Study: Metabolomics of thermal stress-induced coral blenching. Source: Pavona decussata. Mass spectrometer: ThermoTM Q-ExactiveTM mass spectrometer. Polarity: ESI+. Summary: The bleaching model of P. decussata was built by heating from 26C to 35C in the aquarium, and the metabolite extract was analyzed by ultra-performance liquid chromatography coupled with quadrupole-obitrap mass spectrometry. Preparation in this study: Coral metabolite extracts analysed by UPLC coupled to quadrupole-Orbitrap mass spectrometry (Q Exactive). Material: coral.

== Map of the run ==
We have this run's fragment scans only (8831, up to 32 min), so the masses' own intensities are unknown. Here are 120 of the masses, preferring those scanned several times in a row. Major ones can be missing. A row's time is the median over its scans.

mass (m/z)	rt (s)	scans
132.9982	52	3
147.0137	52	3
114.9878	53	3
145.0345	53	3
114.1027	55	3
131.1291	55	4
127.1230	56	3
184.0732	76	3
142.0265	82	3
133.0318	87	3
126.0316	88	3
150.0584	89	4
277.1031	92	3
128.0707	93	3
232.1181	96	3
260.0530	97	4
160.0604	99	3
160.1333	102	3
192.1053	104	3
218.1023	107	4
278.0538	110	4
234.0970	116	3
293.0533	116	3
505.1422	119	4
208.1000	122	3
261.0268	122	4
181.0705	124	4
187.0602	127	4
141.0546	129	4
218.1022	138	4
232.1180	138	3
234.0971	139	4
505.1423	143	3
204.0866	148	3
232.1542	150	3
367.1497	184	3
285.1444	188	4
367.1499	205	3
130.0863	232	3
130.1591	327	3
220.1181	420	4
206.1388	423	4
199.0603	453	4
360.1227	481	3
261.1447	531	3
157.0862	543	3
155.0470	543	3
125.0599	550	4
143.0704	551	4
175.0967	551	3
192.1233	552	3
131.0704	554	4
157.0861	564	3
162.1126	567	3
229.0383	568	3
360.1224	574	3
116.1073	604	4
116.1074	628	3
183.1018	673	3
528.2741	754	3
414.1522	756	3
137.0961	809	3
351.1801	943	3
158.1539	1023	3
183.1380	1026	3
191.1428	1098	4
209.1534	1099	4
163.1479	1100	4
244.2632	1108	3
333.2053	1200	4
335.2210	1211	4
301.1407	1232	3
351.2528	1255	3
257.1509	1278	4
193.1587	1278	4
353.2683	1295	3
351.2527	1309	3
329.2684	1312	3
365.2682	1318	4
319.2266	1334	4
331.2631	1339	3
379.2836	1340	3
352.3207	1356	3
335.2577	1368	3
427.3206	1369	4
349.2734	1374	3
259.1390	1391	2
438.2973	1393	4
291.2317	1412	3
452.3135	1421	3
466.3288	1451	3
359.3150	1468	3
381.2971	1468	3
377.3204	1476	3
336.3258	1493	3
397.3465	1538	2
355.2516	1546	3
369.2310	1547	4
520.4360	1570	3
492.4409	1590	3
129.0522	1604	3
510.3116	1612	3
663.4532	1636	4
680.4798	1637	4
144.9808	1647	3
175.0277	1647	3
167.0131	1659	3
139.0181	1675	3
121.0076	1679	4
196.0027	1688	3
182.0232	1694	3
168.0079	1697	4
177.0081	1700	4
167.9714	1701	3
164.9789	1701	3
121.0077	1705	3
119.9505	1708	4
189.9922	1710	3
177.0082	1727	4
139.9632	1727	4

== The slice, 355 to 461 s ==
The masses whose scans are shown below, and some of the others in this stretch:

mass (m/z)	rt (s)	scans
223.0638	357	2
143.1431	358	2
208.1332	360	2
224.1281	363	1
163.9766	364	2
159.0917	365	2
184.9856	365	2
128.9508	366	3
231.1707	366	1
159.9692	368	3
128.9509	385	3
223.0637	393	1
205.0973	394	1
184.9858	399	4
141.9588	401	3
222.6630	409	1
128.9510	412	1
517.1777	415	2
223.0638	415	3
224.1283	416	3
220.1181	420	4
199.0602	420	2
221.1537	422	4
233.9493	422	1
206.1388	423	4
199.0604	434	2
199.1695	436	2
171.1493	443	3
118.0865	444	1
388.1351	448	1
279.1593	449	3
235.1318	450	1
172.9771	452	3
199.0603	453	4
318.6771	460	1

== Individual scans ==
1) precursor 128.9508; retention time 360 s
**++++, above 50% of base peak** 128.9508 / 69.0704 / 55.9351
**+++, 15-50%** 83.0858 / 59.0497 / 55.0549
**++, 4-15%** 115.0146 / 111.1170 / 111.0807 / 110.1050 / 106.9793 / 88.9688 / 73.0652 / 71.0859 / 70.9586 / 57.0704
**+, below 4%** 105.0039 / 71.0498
No formula scored well. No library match.

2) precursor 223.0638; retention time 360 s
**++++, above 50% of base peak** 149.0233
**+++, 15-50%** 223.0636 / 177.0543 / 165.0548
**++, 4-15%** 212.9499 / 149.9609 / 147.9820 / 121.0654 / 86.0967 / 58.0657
Low-mass fragments fit 121.0654 C8H9O+, 58.0657 C3H8N+. No formula scored well. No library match.

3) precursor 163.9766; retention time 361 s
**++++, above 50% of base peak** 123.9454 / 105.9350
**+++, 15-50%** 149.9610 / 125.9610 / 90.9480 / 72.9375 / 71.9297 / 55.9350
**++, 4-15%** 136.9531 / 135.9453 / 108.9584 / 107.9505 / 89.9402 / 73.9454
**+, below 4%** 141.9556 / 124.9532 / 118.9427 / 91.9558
Likely inorganic or metal-containing ion.

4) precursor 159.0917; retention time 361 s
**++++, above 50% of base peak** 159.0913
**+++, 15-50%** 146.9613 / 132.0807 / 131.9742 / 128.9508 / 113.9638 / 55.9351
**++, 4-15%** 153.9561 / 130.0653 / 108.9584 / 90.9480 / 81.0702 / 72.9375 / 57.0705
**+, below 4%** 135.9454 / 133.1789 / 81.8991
Ion formula C10H11N2+; adduct and structure open. This scan alone may not settle the call.

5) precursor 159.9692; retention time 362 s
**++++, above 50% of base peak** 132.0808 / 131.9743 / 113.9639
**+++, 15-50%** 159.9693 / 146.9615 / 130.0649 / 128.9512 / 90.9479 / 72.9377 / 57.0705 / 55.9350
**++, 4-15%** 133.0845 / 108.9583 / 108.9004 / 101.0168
Likely inorganic or metal-containing ion.

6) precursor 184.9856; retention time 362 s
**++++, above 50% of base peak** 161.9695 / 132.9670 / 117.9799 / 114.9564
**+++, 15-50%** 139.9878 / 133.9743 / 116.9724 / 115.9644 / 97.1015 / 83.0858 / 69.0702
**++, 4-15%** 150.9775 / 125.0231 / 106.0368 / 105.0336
Likely inorganic or metal-containing ion. This scan alone may not settle the call.

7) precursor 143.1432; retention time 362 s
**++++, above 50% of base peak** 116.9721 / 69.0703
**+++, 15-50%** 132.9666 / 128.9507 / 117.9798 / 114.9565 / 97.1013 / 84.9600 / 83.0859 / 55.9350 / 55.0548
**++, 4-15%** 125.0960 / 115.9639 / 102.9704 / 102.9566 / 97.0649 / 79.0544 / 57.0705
Likely formula C9H18O ([M+H]+, ion C9H19O+). Some main peaks are unassigned, so the spectrum may be mixed.

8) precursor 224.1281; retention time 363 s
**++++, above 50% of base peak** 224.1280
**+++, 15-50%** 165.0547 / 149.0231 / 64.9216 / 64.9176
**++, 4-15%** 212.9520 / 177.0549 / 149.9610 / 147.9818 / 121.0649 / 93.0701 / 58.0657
Best ion formula, uncertain: C12H18NO3+. This spectrum alone may not be enough to confirm it.

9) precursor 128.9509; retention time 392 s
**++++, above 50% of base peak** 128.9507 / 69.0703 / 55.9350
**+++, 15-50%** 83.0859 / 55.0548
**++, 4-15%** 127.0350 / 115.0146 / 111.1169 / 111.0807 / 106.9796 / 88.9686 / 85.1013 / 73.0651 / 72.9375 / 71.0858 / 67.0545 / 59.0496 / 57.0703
No formula scored well. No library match.

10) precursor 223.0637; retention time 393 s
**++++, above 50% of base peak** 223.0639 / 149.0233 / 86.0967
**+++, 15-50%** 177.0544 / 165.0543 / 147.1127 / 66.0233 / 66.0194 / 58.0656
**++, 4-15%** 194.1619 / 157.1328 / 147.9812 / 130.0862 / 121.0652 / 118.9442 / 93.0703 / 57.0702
Low-mass fragments fit 121.0652 C8H9O+, 93.0703 C7H9+, 58.0656 C3H8N+, 57.0702 C4H9+. No formula scored well. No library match.

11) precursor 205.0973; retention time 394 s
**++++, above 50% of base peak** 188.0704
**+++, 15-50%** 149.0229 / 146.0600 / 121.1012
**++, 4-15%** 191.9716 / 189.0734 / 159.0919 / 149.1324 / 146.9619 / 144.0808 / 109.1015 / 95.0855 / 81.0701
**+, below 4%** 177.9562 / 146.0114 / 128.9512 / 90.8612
[M+H]+ of C11H12N2O2; best candidate, uncertain: Tryptophan, NC(Cc1c[nH]c2ccccc12)C(=O)O.
Candidates for C11H12N2O2 [M+H]+, with the chance of each:
  Tryptophan, NC(Cc1c[nH]c2ccccc12)C(=O)O (0.57)
  2-(1H-indol-3-ylmethylamino)acetic acid, O=C(O)CNCc1c[nH]c2ccccc12 (0.09)
  not listed (0.34)
Peak assignments:
  81.0701 = C6H9+
  95.0855 = C7H11+
  109.1015 = C8H13+ (C3N2O2 lost)
  121.1012 = C9H13+ (C2N2O2 lost)
  144.0808 = C10H10N+ (CH3NO2 lost)
  146.0600 = C9H8NO+ (C2H5NO lost)
  159.0919 = C10H11N2+ (CH2O2 lost)
  188.0704 = C11H10NO2+ (NH3 lost)

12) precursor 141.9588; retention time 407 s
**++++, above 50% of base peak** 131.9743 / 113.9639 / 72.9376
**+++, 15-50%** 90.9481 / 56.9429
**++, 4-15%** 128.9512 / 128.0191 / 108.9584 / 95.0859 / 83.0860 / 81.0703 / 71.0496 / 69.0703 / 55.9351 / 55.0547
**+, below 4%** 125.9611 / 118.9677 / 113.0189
Likely iron adduct ion: FeC3H4NO2+.

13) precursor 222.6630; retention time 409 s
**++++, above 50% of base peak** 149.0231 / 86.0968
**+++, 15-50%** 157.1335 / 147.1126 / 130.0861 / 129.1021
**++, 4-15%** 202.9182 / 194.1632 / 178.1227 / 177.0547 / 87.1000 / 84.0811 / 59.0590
No formula scored well. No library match.

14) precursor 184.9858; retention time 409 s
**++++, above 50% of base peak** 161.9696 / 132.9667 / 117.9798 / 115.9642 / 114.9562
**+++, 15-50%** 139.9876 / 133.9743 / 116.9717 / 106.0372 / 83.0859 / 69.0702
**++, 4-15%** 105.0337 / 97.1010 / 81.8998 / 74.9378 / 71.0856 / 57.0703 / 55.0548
Likely inorganic or metal-containing ion.

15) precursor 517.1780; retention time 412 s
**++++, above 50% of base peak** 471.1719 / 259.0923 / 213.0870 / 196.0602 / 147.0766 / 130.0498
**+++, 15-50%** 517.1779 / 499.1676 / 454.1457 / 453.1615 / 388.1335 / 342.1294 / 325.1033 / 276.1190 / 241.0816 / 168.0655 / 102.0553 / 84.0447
Best ion formula, uncertain: C20H29N4O12+. Likely class: Carboxylic acids and derivatives.
Peak assignments:
  84.0447 = C4H6NO+
  102.0553 = C4H8NO2+
  130.0498 = C5H8NO3+
  147.0766 = C5H11N2O3+
  168.0655 = C8H10NO3+
  196.0602 = C9H10NO4+
  213.0870 = C9H13N2O4+
  241.0816 = C10H13N2O5+
  259.0923 = C10H15N2O6+
  276.1190 = C10H18N3O6+
  325.1033 = C14H17N2O7+
  342.1294 = C14H20N3O7+
  453.1615 = C19H25N4O9+ (CH2O2 + H2O lost)
  454.1457 = C19H24N3O10+ (CH5NO2 lost)
  471.1719 = C19H27N4O10+ (CH2O2 lost)
  499.1676 = C20H27N4O11+ (H2O lost)
  517.1779 = precursor

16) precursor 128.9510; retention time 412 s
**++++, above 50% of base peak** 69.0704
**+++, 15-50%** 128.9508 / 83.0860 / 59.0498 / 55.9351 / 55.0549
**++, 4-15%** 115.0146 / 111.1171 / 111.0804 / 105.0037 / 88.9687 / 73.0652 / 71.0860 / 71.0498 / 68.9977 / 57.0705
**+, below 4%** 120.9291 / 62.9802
No formula scored well. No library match.

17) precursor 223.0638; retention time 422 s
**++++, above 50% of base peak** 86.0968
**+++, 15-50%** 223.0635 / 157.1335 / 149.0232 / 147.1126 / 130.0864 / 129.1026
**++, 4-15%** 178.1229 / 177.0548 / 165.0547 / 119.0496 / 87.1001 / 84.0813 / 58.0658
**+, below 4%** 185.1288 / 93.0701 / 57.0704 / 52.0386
Low-mass fragments fit 84.0813 C5H10N+, 58.0658 C3H8N+. No formula scored well. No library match.

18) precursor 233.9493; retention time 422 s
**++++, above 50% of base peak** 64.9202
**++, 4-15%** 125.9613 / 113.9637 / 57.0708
Likely inorganic or metal-containing ion.

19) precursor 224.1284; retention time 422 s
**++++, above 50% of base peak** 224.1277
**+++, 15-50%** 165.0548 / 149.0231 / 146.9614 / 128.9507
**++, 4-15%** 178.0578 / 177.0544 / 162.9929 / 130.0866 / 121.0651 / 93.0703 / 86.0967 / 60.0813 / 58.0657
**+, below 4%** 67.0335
Best ion formula, uncertain: C12H18NO3+. This spectrum alone may not be enough to confirm it.

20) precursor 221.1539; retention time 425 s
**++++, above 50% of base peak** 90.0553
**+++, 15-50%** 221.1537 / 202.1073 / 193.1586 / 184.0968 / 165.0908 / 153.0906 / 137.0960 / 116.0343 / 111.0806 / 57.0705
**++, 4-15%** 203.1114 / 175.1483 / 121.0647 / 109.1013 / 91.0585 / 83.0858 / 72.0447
Likely formula C14H20O2 ([M+H]+, ion C14H21O2+).

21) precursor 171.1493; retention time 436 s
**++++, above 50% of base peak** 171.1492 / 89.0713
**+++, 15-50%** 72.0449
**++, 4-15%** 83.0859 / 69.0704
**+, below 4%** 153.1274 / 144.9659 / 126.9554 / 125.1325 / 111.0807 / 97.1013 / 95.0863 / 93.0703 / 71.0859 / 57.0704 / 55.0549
[M+H]+ of C9H18N2O; best candidate, uncertain: 3-Cyclohexyl-1,1-dimethylurea, CN(C)C(=O)NC1CCCCC1.
Candidates for C9H18N2O [M+H]+, with the chance of each:
  3-Cyclohexyl-1,1-dimethylurea, CN(C)C(=O)NC1CCCCC1 (0.61)
  not listed (0.39)
Peak assignments:
  55.0549 = C4H7+
  57.0704 = C4H9+
  69.0704 = C5H9+
  72.0449 = C3H6NO+ (C6H13N lost)
  83.0859 = C6H11+ (C3H8N2O lost)
  89.0713 = C3H9N2O+ (C6H10 lost)
  97.1013 = C7H13+ (C2H6N2O lost)
  111.0807 = C7H11O+ (C2H8N2 lost)
  171.1492 = precursor

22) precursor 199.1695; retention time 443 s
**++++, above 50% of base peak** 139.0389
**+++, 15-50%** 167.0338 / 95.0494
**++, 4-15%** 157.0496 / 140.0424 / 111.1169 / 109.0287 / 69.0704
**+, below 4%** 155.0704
Best ion formula, uncertain: C12H23O2+. This spectrum alone may not be enough to confirm it. Some main peaks are unassigned, so the spectrum may be mixed.

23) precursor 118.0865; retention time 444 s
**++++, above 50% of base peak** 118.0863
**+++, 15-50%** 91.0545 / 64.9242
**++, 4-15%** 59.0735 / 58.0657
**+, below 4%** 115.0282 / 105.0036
Best ion formula, uncertain: C5H12NO2+.

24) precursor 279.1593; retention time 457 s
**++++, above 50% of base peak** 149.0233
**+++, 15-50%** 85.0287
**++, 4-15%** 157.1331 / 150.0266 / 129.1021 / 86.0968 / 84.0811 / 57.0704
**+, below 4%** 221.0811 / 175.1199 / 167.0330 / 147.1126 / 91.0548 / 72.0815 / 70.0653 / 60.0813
Low-mass fragments fit 86.0968 C5H12N+, 85.0287 C4H5O2+, 84.0811 C5H10N+, 57.0704 C4H9+. Commonly read as 85.0287 (the acylcarnitine marker), though other structures fit. No formula scored well. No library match.

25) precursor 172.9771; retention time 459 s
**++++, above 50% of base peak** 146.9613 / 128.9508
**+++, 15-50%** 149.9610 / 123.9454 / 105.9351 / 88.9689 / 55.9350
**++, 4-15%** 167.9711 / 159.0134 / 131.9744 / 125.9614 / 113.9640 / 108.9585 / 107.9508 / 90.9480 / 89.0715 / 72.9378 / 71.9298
Likely inorganic or metal-containing ion.

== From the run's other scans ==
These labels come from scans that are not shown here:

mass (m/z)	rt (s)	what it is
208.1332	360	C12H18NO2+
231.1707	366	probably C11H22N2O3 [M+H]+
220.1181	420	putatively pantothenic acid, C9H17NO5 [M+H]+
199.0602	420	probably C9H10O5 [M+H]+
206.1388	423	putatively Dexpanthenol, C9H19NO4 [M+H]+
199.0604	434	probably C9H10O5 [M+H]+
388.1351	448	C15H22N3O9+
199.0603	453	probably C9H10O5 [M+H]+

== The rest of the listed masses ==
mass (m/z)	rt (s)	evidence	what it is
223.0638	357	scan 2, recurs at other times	unknown (perhaps background, or a peak's tail)
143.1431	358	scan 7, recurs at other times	probably C9H18O [M+H]+ (the spectrum may be mixed) (perhaps background, or a peak's tail)
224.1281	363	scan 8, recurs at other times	tentatively C12H18NO3+ (perhaps background, or a peak's tail)
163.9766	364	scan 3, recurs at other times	probably an inorganic or metal-containing ion (perhaps background, or a peak's tail)
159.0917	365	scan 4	probably C10H11N2+
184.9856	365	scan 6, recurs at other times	probably an inorganic or metal-containing ion (perhaps background, or a peak's tail)
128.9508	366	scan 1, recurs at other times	unknown (perhaps background, or a peak's tail)
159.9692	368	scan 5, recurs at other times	probably an inorganic or metal-containing ion (perhaps background, or a peak's tail)
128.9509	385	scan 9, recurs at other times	unknown (perhaps background, or a peak's tail)
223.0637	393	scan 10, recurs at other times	unknown (perhaps background, or a peak's tail)
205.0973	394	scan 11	tentatively Tryptophan, C11H12N2O2 [M+H]+
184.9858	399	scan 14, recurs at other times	probably an inorganic or metal-containing ion (perhaps background, or a peak's tail)
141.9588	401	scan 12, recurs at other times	probably an iron adduct ion (perhaps background, or a peak's tail)
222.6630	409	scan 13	unknown
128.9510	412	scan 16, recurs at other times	unknown (perhaps background, or a peak's tail)
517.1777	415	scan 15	tentatively C20H29N4O12+
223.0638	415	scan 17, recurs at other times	unknown (perhaps background, or a peak's tail)
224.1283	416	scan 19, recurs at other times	tentatively C12H18NO3+ (perhaps background, or a peak's tail)
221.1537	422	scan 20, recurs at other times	probably C14H20O2 [M+H]+ (perhaps background, or a peak's tail)
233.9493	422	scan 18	probably an inorganic or metal-containing ion
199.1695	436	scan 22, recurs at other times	tentatively C12H23O2+ (the spectrum may be mixed) (perhaps background, or a peak's tail)
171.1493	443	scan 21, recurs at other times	tentatively 3-Cyclohexyl-1,1-dimethylurea, C9H18N2O [M+H]+ (perhaps background, or a peak's tail)
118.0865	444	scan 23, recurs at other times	tentatively C5H12NO2+ (perhaps background, or a peak's tail)
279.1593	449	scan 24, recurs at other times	unknown (perhaps background, or a peak's tail)
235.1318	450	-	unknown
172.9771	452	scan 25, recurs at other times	probably an inorganic or metal-containing ion (perhaps background, or a peak's tail)
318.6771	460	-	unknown